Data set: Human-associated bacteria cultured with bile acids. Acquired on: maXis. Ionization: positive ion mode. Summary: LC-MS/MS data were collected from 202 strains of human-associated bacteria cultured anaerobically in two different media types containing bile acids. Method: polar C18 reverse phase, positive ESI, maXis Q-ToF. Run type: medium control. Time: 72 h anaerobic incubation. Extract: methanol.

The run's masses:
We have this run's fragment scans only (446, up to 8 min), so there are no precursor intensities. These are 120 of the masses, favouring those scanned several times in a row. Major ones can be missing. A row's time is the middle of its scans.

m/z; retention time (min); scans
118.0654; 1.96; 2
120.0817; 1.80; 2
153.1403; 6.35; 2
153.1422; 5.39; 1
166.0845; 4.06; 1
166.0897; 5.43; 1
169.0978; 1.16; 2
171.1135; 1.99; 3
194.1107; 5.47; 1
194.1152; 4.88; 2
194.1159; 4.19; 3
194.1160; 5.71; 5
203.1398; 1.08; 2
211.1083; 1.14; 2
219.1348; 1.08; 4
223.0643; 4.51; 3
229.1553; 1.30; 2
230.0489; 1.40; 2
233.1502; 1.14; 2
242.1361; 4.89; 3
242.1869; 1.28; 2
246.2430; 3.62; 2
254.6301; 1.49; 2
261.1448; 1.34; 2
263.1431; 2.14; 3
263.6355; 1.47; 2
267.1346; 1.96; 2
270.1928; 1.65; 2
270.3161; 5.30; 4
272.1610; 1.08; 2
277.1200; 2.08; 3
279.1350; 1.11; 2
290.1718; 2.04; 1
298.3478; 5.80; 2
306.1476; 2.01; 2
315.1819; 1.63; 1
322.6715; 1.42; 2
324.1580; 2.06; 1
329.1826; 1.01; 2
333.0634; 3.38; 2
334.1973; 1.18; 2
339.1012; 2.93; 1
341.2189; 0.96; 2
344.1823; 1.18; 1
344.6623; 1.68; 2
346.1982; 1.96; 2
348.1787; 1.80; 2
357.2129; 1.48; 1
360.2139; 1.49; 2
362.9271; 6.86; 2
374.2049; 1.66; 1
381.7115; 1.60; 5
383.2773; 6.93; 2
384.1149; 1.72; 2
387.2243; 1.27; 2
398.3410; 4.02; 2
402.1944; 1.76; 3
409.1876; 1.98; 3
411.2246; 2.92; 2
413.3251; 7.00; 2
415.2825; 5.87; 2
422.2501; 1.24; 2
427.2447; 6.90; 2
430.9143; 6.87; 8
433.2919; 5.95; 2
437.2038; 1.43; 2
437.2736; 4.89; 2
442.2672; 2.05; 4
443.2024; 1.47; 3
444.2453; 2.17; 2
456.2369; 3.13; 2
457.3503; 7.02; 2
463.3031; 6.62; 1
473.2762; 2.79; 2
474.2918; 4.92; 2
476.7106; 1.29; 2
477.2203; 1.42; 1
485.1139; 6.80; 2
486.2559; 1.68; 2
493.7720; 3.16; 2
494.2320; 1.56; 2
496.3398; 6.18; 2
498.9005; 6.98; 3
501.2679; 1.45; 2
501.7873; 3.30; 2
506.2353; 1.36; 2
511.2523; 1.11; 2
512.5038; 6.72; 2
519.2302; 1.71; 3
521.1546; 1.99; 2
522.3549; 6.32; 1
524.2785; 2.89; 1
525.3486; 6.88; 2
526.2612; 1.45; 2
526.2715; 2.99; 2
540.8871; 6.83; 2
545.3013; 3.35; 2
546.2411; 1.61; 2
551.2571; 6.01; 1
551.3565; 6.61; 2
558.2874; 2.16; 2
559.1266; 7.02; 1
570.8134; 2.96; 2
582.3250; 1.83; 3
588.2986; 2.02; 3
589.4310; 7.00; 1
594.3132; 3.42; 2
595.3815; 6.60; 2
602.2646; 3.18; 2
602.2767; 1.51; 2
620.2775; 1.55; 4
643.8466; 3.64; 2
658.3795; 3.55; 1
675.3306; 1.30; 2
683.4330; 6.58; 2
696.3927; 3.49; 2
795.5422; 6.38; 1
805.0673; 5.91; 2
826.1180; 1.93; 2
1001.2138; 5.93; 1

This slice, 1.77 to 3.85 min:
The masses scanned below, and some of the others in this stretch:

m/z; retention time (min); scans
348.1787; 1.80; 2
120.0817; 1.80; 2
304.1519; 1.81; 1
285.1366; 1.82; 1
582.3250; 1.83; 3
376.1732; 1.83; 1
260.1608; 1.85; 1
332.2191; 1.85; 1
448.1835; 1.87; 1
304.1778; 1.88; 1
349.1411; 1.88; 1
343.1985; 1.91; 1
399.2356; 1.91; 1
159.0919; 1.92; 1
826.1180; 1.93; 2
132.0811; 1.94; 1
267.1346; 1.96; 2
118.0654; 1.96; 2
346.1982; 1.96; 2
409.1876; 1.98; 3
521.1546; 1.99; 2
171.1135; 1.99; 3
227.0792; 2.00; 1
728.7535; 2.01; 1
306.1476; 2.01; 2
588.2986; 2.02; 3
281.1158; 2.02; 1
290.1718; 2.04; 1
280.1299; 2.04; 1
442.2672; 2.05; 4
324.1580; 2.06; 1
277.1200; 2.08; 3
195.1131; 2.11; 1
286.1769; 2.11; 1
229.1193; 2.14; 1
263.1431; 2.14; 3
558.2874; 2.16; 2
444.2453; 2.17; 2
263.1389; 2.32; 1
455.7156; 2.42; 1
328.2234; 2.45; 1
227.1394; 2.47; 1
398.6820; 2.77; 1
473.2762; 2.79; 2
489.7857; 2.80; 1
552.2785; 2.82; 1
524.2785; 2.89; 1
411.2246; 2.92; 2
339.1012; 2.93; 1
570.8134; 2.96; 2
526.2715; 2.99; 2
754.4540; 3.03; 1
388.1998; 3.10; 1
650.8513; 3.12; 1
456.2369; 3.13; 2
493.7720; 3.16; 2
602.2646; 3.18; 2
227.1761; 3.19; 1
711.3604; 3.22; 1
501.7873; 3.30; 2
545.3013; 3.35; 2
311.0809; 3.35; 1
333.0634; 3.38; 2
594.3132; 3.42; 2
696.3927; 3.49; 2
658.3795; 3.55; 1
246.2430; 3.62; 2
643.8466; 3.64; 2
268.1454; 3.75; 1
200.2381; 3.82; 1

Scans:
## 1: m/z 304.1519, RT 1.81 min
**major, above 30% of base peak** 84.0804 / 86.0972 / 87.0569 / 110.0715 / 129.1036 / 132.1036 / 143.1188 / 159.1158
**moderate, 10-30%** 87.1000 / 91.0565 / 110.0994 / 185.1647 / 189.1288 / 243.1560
Composition C12H22N3O6+; not identified further. A better scan would help confirm this.

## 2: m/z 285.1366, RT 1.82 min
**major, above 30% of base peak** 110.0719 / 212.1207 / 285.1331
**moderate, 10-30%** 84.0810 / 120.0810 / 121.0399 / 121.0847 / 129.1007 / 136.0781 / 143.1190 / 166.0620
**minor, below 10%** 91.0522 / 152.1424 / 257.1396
Likely formula C15H16N4O2 ([M+H]+, ion C15H17N4O2+). A better scan would help confirm this.
Annotated peaks:
  285.1331 = C15H17N4O2+ precursor
  257.1396 = C14H17N4O+ (CO lost)
  166.0620 = C7H8N3O2+
  121.0399 = C6H5N2O+
  120.0810 = C8H10N+
  110.0719 = C5H8N3+
  84.0810 = C5H10N+
Structure candidates for C15H16N4O2 [M+H]+, most likely first:
  CYCLO(-HIS-PHE), O=C1NC(Cc2cnc[nH]2)C(=O)NC1Cc1ccccc1 (0.28)
  something else (0.72)

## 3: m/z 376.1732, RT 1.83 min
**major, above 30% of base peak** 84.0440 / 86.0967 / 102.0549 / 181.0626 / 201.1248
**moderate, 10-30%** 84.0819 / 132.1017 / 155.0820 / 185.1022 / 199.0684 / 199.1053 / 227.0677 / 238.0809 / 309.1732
Composition C15H26N3O8+; not identified further. A better scan would help confirm this.
Annotated peaks:
  227.0677 = C12H9N3O2+•
  181.0626 = C11H7N3+•
  155.0820 = C7H11N2O2+
  132.1017 = C6H14NO2+
  102.0549 = C4H8NO2+
  86.0967 = C5H12N+
  84.0440 = C4H6NO+
Structure candidates for C15H25N3O8 [M+H]+, most likely first:
  Glu-Asp-Leu, CC(C)CC(NC(=O)C(CC(=O)O)NC(=O)C(N)CCC(=O)O)C(=O)O (0.12)
  Glu-Asp-Ile, CCC(C)C(NC(=O)C(CC(=O)O)NC(=O)C(N)CCC(=O)O)C(=O)O (0.09)
  Asp-Glu-Ile, CCC(C)C(NC(=O)C(CCC(=O)O)NC(=O)C(N)CC(=O)O)C(=O)O (0.06)
  Asp-Ile-Glu, CCC(C)C(NC(=O)C(N)CC(=O)O)C(=O)NC(CCC(=O)O)C(=O)O (0.04)
  Leu-Asp-Glu, CC(C)CC(N)C(=O)NC(CC(=O)O)C(=O)NC(CCC(=O)O)C(=O)O (0.04)
  something else (0.65)

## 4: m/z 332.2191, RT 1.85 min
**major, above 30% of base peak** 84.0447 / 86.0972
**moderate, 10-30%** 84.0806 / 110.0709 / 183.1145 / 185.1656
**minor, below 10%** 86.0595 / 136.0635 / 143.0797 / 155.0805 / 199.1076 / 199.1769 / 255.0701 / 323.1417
Composition C15H30N3O5+; not identified further. A better scan would help confirm this.
Annotated peaks:
  199.1076 = C9H15N2O3+
  185.1656 = C10H21N2O+
  155.0805 = C7H11N2O2+
  110.0709 = C5H8N3+
  86.0972 = C5H12N+
  86.0595 = C4H8NO+
  84.0806 = C5H10N+
  84.0447 = C4H6NO+
Structure candidates for C15H29N3O5 [M+H]+, most likely first:
  Ile-Ser-Ile, CCC(C)C(N)C(=O)NC(CO)C(=O)NC(C(=O)O)C(C)CC (0.04)
  Leu-Ser-Leu, CC(C)CC(N)C(=O)NC(CO)C(=O)NC(CC(C)C)C(=O)O (0.03)
  Leu-Leu-Ser, CC(C)CC(N)C(=O)NC(CC(C)C)C(=O)NC(CO)C(=O)O (0.03)
  something else (0.90)

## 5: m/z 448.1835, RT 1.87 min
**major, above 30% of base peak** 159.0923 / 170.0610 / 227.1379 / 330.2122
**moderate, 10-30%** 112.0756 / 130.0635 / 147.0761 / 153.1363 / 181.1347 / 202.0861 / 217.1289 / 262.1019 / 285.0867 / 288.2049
Tentative composition C20H26N5O7+. A better scan would help confirm this.
Annotated peaks:
  285.0867 = C15H13N2O4+
  262.1019 = C9H16N3O6+
  217.1289 = C8H17N4O3+
  202.0861 = C12H12NO2+
  170.0610 = C11H8NO+
  159.0923 = C10H11N2+
  147.0761 = C5H11N2O3+
  112.0756 = C6H10NO+
Structure candidates for C20H25N5O7 [M+H]+, most likely first:
  NC(=O)CCC(NC(=O)C(CC(=O)O)NC(=O)C(N)Cc1c[nH]c2ccccc12)C(=O)O (0.15)
  NC(=O)CC(NC(=O)C(CCC(=O)O)NC(=O)C(N)Cc1c[nH]c2ccccc12)C(=O)O (0.04)
  NC(=O)CCC(NC(=O)C(Cc1c[nH]c2ccccc12)NC(=O)C(N)CC(=O)O)C(=O)O (0.04)
  something else (0.77)

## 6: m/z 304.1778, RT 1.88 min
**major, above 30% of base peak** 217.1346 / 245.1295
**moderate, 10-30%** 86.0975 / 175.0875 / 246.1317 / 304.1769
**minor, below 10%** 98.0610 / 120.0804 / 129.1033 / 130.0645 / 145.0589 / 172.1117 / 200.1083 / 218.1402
[M+H]+ of C15H21N5O2; probably N=C(N)NCCCC1NC(=O)C(Cc2ccccc2)NC1=O or a near isomer. Class: Carboxylic acids and derivatives.
Annotated peaks:
  304.1769 = C15H22N5O2+ precursor
  245.1295 = C14H17N2O2+ (CH5N3 lost)
  217.1346 = C13H17N2O+ (C2H5N3O lost)
  175.0875 = C10H11N2O+
  172.1117 = C12H14N+
  130.0645 = C9H8N+
  120.0804 = C8H10N+
  98.0610 = C5H8NO+

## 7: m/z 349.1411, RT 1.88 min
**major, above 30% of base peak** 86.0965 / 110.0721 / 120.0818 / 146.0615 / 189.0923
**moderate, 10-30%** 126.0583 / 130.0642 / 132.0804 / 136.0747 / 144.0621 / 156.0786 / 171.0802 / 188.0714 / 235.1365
Tentative composition C17H21N2O6+. A better scan would help confirm this.

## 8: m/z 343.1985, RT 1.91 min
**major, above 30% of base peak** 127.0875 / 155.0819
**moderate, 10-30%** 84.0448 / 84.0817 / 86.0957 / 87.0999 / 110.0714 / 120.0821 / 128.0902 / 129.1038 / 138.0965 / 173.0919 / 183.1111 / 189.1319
Tentative composition C15H27N4O5+. A better scan would help confirm this.
Annotated peaks:
  173.0919 = C7H13N2O3+
  155.0819 = C7H11N2O2+
  127.0875 = C6H11N2O+
  110.0714 = C5H8N3+
  86.0957 = C5H12N+
  84.0817 = C5H10N+
  84.0448 = C4H6NO+

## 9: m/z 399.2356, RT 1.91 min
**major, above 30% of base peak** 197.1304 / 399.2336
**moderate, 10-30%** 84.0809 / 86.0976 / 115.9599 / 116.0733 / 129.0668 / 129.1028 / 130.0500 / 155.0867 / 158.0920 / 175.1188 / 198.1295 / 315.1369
Composition C17H31N6O5+; not identified further. A better scan would help confirm this.

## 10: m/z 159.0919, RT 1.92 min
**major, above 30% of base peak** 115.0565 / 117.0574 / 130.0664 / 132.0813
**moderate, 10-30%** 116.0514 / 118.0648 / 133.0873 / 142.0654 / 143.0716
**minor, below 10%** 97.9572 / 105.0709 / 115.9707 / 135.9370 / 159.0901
Likely formula C10H10N2 ([M+H]+, ion C10H11N2+). Class: Indoles and derivatives. A better scan would help confirm this.
Annotated peaks:
  159.0901 = C10H11N2+ precursor
  142.0654 = C10H8N+ (NH3 lost)
  132.0813 = C9H10N+ (HCN lost)
  118.0648 = C8H8N+ (C2H3N lost)
  117.0574 = C8H7N+•
  105.0709 = C8H9+ (C2H2N2 lost)
Structure candidates for C10H10N2 [M+H]+, most likely first:
  1,2,3,4-tetrahydropyrrolo[2,3-b]indole, c1ccc2c3c([nH]c2c1)NCC3 (0.35)
  3-(aziridin-2-yl)-1H-indole, c1ccc2c(C3CN3)c[nH]c2c1 (0.13)
  2-(1H-indol-3-yl)ethanimine, N=CCc1c[nH]c2ccccc12 (0.07)
  something else (0.45)

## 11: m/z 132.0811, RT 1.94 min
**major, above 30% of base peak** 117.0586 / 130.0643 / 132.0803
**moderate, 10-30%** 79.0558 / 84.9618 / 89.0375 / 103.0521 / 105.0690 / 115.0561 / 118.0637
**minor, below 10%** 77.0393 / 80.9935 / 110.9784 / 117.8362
Composition C9H10N+; not identified further. A better scan would help confirm this.

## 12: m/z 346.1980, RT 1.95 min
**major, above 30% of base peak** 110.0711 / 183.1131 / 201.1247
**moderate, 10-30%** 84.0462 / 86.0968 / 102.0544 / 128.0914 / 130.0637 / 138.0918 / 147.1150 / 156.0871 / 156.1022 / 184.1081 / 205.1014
Tentative composition C15H28N3O6+.
Annotated peaks:
  184.1081 = C8H14N3O2+
  183.1131 = C9H15N2O2+
  156.1022 = C8H14NO2+
  138.0918 = C8H12NO+
  110.0711 = C5H8N3+
  102.0544 = C4H8NO2+
  86.0968 = C5H12N+
Structure candidates for C15H27N3O6 [M+H]+, most likely first:
  Leu-Asp-Val, CC(C)CC(N)C(=O)NC(CC(=O)O)C(=O)NC(C(=O)O)C(C)C (0.10)
  Glu-Val-Val, CC(C)C(NC(=O)C(NC(=O)C(N)CCC(=O)O)C(C)C)C(=O)O (0.06)
  something else (0.84)

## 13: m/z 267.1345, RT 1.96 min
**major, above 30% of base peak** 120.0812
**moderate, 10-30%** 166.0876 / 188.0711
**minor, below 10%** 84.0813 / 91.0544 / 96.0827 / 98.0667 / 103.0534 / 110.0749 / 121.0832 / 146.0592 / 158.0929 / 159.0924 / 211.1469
Likely formula C13H18N2O4 ([M+H]+, ion C13H19N2O4+). A better scan would help confirm this.
Annotated peaks:
  188.0711 = C11H10NO2+
  159.0924 = C10H11N2+
  146.0592 = C9H8NO+
  120.0812 = C8H10N+
  103.0534 = C8H7+
  91.0544 = C7H7+
  84.0813 = C5H10N+

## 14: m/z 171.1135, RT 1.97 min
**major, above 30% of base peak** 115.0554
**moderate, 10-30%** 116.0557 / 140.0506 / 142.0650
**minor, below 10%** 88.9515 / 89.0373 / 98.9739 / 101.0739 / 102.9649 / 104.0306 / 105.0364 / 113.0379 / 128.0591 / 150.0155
Tentative composition C8H15N2O2+. Some main peaks are unassigned, so the spectrum may be mixed.

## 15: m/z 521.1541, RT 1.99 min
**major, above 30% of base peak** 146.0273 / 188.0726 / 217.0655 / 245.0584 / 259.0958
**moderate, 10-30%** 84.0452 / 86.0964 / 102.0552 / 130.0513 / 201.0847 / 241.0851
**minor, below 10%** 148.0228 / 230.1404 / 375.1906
Fragments with one fitting formula: 102.0552 C4H8NO2+, 86.0964 C5H12N+, 84.0452 C4H6NO+. Often a marker: 84.0452 (glutamate or glutamine fragment); isomers are possible. Formula: undetermined. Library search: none.

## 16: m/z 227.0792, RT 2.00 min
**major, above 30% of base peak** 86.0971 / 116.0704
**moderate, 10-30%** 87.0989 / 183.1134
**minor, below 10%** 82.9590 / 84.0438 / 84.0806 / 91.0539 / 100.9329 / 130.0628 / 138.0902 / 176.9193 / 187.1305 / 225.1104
Fragments with one fitting formula: 116.0704 C5H10NO2+, 91.0539 C7H7+, 86.0971 C5H12N+, 84.0806 C5H10N+, 84.0438 C4H6NO+. Often a marker: 86.0971 (leucine or isoleucine immonium); isomers are possible. Tentative formulas, best first: C6H16N2O5P+, score 0.08. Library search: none.

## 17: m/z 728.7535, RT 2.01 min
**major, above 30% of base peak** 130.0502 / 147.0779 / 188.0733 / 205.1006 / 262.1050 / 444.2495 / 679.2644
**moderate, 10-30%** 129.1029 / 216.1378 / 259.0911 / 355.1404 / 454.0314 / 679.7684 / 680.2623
Fragments with one fitting formula: 130.0502 C5H8NO3+, 129.1029 C6H13N2O+. Formula: undetermined. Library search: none.

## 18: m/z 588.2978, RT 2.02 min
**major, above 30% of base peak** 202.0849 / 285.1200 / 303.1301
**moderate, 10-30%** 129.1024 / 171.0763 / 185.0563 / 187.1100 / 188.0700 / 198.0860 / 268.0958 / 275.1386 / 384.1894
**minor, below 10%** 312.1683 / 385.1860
Likely formula C24H41N7O10 ([M+H]+, ion C24H42N7O10+). Class: Carboxylic acids and derivatives.
Annotated peaks:
  385.1860 = C19H29O8+
  285.1200 = C11H17N4O5+
  275.1386 = C15H19N2O3+
  268.0958 = C16H14NO3+
  202.0849 = C10H10N4O+•
  198.0860 = C6H10N6O2+•
  188.0700 = C11H10NO2+
  187.1100 = C11H13N3+•
  171.0763 = C7H11N2O3+
  129.1024 = C6H13N2O+

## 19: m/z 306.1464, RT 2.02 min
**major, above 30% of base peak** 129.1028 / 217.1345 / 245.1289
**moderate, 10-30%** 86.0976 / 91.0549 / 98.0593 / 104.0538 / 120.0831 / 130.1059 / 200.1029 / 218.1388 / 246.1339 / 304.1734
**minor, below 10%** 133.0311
Tentative composition C12H24N3O4S+. A better scan would help confirm this.

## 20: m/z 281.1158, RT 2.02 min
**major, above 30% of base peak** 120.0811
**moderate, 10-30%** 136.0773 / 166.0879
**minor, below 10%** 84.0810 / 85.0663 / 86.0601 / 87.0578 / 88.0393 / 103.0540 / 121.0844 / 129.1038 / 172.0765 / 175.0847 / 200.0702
Fragments with one fitting formula: 120.0811 C8H10N+, 103.0540 C8H7+, 88.0393 C3H6NO2+, 86.0601 C4H8NO+, 84.0810 C5H10N+. Often a marker: 120.0811 (phenylalanine immonium); isomers are possible. Formula: undetermined. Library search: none.

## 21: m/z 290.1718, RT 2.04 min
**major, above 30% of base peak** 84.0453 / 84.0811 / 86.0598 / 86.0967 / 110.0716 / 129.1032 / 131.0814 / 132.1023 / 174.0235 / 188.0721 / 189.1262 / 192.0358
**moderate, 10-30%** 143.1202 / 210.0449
Likely formula C12H23N3O5 ([M+H]+, ion C12H24N3O5+).
Annotated peaks:
  189.1262 = C11H15N3+•
  132.1023 = C6H14NO2+
  131.0814 = C5H11N2O2+
  110.0716 = C5H8N3+
  86.0967 = C5H12N+
  86.0598 = C4H8NO+
  84.0811 = C5H10N+
  84.0453 = C4H6NO+
Structure candidates for C12H23N3O5 [M+H]+, most likely first:
  Thr-Gly-Leu, CC(C)CC(NC(=O)CNC(=O)C(N)C(C)O)C(=O)O (0.14)
  Ala-Ser-Ile, CCC(C)C(NC(=O)C(CO)NC(=O)C(C)N)C(=O)O (0.06)
  something else (0.80)

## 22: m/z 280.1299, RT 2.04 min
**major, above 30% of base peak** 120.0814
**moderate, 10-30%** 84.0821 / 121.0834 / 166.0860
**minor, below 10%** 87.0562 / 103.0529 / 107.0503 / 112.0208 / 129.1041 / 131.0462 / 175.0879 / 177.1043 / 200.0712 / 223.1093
Likely formula C13H17N3O4 ([M+H]+, ion C13H18N3O4+). Class: Carboxylic acids and derivatives.
Annotated peaks:
  200.0712 = C12H10NO2+
  166.0860 = C9H12NO2+
  120.0814 = C8H10N+
  87.0562 = C3H7N2O+
Structure candidates for C13H17N3O4 [M+H]+, most likely first:
  Gly-Gly-Phe, NCC(=O)NCC(=O)NC(Cc1ccccc1)C(=O)O (0.14)
  asparaginyl-phenylalanine, NC(=O)CC(N)C(=O)NC(Cc1ccccc1)C(=O)O (0.05)
  something else (0.81)

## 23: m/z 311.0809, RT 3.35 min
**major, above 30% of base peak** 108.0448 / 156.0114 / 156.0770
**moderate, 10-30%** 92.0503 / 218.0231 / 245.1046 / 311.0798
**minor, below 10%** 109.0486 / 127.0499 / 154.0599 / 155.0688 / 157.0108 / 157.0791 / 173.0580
Likely Sulfadimethoxine, COc1cc(NS(=O)(=O)c2ccc(N)cc2)nc(OC)n1 (C12H14N4O4S, [M+H]+). Class: Benzene and substituted derivatives.
Annotated peaks:
  311.0798 = C12H15N4O4S+ precursor
  245.1046 = C12H13N4O2+ (H2O2S lost)
  218.0231 = C6H8N3O4S+ (C6H7N lost)
  156.0770 = C6H10N3O2+
  156.0114 = C6H6NO2S+
  108.0448 = C6H6NO+
  92.0503 = C6H6N+
Structure candidates for C12H14N4O4S [M+H]+, most likely first:
  Sulfadimethoxine, COc1cc(NS(=O)(=O)c2ccc(N)cc2)nc(OC)n1 (0.79)
  sulphamoprine, COc1cc(OC)nc(NS(=O)(=O)c2ccc(N)cc2)n1 (0.09)
  Sulfadoxine, COc1ncnc(NS(=O)(=O)c2ccc(N)cc2)c1OC (0.05)
  something else (0.07)

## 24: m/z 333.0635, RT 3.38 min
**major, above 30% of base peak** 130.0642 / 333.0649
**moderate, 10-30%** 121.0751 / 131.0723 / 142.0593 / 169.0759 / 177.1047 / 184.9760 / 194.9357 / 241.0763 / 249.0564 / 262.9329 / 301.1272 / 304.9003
Elutes with scan 23, and together they fit one molecule, C12H14N4O4S, as [M+H]+ there and [M+Na]+ here. Tentatively Sulfadimethoxine, COc1cc(NS(=O)(=O)c2ccc(N)cc2)nc(OC)n1 (C12H14N4O4S, [M+Na]+). Class: Benzene and substituted derivatives. Another ion of the same compound would help confirm this.
Annotated peaks:
  333.0649 = C12H14N4NaO4S+ precursor
  241.0763 = C9H13N4O2S+ (C3HNaO2 lost)
  184.9760 = C4HN4O3S+
  142.0593 = C3H9N3NaO2+
  131.0723 = C9H9N+•
  130.0642 = C9H8N+
  121.0751 = C7H9N2+

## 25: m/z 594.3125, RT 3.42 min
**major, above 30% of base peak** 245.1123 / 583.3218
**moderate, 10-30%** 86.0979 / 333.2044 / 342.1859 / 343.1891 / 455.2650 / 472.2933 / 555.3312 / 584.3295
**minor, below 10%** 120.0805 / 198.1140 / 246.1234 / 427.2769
Fragments with one fitting formula: 120.0805 C8H10N+. Formula: undetermined. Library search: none.

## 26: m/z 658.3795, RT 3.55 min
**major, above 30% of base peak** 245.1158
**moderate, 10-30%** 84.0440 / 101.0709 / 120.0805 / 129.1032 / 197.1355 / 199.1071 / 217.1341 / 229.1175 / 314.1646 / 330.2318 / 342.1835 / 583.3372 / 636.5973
Fragments with one fitting formula: 129.1032 C6H13N2O+, 120.0805 C8H10N+, 101.0709 C4H9N2O+, 84.0440 C4H6NO+. Often a marker: 120.0805 (phenylalanine immonium), 84.0440 (glutamate or glutamine fragment); isomers are possible. Formula: undetermined. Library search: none.

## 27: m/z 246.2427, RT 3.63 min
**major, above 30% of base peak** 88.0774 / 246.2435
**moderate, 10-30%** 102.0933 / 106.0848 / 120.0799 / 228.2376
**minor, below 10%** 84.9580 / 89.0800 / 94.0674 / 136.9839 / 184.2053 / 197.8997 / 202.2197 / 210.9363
Tentative composition C14H32NO2+.

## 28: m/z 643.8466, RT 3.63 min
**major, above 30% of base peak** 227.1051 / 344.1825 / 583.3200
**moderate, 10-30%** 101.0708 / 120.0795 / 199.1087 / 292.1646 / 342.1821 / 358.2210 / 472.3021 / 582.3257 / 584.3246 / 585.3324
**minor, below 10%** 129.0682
Fragments with one fitting formula: 101.0708 C4H9N2O+. Formula: undetermined. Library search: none.

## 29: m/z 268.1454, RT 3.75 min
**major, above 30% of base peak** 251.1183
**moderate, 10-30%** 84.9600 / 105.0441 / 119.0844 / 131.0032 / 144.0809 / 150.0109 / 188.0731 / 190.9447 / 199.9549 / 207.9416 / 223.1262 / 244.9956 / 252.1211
Tentative composition C16H18N3O+. A better scan would help confirm this. Some main peaks are unassigned, so the spectrum may be mixed.

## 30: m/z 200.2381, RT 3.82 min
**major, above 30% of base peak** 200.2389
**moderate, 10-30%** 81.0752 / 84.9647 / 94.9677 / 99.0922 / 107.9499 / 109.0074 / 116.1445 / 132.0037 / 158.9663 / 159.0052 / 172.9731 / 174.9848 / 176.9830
Formula: undetermined. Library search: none.

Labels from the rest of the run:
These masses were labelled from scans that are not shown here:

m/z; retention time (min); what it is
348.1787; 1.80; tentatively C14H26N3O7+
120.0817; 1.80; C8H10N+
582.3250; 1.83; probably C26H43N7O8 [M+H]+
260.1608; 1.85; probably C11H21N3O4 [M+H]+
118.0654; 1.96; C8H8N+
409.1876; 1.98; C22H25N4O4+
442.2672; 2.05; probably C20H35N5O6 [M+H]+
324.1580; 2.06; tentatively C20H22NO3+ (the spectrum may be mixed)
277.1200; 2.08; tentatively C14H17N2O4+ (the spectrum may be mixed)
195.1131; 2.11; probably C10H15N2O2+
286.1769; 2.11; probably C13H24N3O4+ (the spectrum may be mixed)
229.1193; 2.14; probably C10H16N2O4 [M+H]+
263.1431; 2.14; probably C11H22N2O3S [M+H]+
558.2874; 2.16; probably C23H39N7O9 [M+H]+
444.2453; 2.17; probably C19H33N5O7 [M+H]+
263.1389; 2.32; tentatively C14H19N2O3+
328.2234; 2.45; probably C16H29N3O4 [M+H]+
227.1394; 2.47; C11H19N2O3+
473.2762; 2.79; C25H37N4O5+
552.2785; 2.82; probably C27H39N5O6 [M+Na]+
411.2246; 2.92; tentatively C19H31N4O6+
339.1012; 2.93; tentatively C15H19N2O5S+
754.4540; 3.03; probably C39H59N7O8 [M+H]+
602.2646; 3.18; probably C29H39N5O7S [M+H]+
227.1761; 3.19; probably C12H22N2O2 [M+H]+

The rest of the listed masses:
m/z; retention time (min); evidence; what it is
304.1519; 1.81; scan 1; probably C12H22N3O6+
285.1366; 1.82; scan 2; probably C15H16N4O2 [M+H]+
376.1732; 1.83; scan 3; probably C15H26N3O8+
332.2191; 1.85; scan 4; probably C15H30N3O5+
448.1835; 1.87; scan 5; tentatively C20H26N5O7+
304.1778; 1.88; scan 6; likely N=C(N)NCCCC1NC(=O)C(Cc2ccccc2)NC1=O or an isomer, C15H21N5O2 [M+H]+
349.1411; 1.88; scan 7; tentatively C17H21N2O6+
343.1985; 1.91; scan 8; tentatively C15H27N4O5+
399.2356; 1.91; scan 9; probably C17H31N6O5+
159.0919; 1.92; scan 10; probably C10H10N2 [M+H]+
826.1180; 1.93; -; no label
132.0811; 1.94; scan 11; probably C9H10N+
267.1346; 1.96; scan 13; probably C13H18N2O4 [M+H]+
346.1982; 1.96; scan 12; tentatively C15H28N3O6+
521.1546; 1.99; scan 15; no label
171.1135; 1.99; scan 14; tentatively C8H15N2O2+ (the spectrum may be mixed)
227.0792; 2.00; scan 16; no label
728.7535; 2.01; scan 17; no label
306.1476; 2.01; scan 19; tentatively C12H24N3O4S+
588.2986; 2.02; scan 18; probably C24H41N7O10 [M+H]+
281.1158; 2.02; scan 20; no label
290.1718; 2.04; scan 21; probably C12H23N3O5 [M+H]+
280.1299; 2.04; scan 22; probably C13H17N3O4 [M+H]+
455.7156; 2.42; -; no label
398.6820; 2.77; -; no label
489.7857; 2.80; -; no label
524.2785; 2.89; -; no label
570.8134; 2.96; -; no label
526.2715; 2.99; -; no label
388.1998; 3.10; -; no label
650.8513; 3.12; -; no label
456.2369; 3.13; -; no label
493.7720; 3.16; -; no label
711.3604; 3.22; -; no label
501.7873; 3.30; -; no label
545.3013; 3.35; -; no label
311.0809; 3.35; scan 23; likely Sulfadimethoxine, C12H14N4O4S [M+H]+, often an added standard
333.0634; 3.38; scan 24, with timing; probably [M+Na]+ of the molecule that gives 311.0809 (likely Sulfadimethoxine), often an added standard
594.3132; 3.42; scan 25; no label
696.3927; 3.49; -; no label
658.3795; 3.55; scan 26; no label
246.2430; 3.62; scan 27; tentatively C14H32NO2+
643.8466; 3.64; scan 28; no label
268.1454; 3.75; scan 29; tentatively C16H18N3O+ (the spectrum may be mixed)
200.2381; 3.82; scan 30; no label

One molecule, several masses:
- At 3.35 min, 2 masses probably come from one molecule, likely Sulfadimethoxine (C12H14N4O4S), often an added standard: 311.0809 [M+H]+ and 333.0634 [M+Na]+.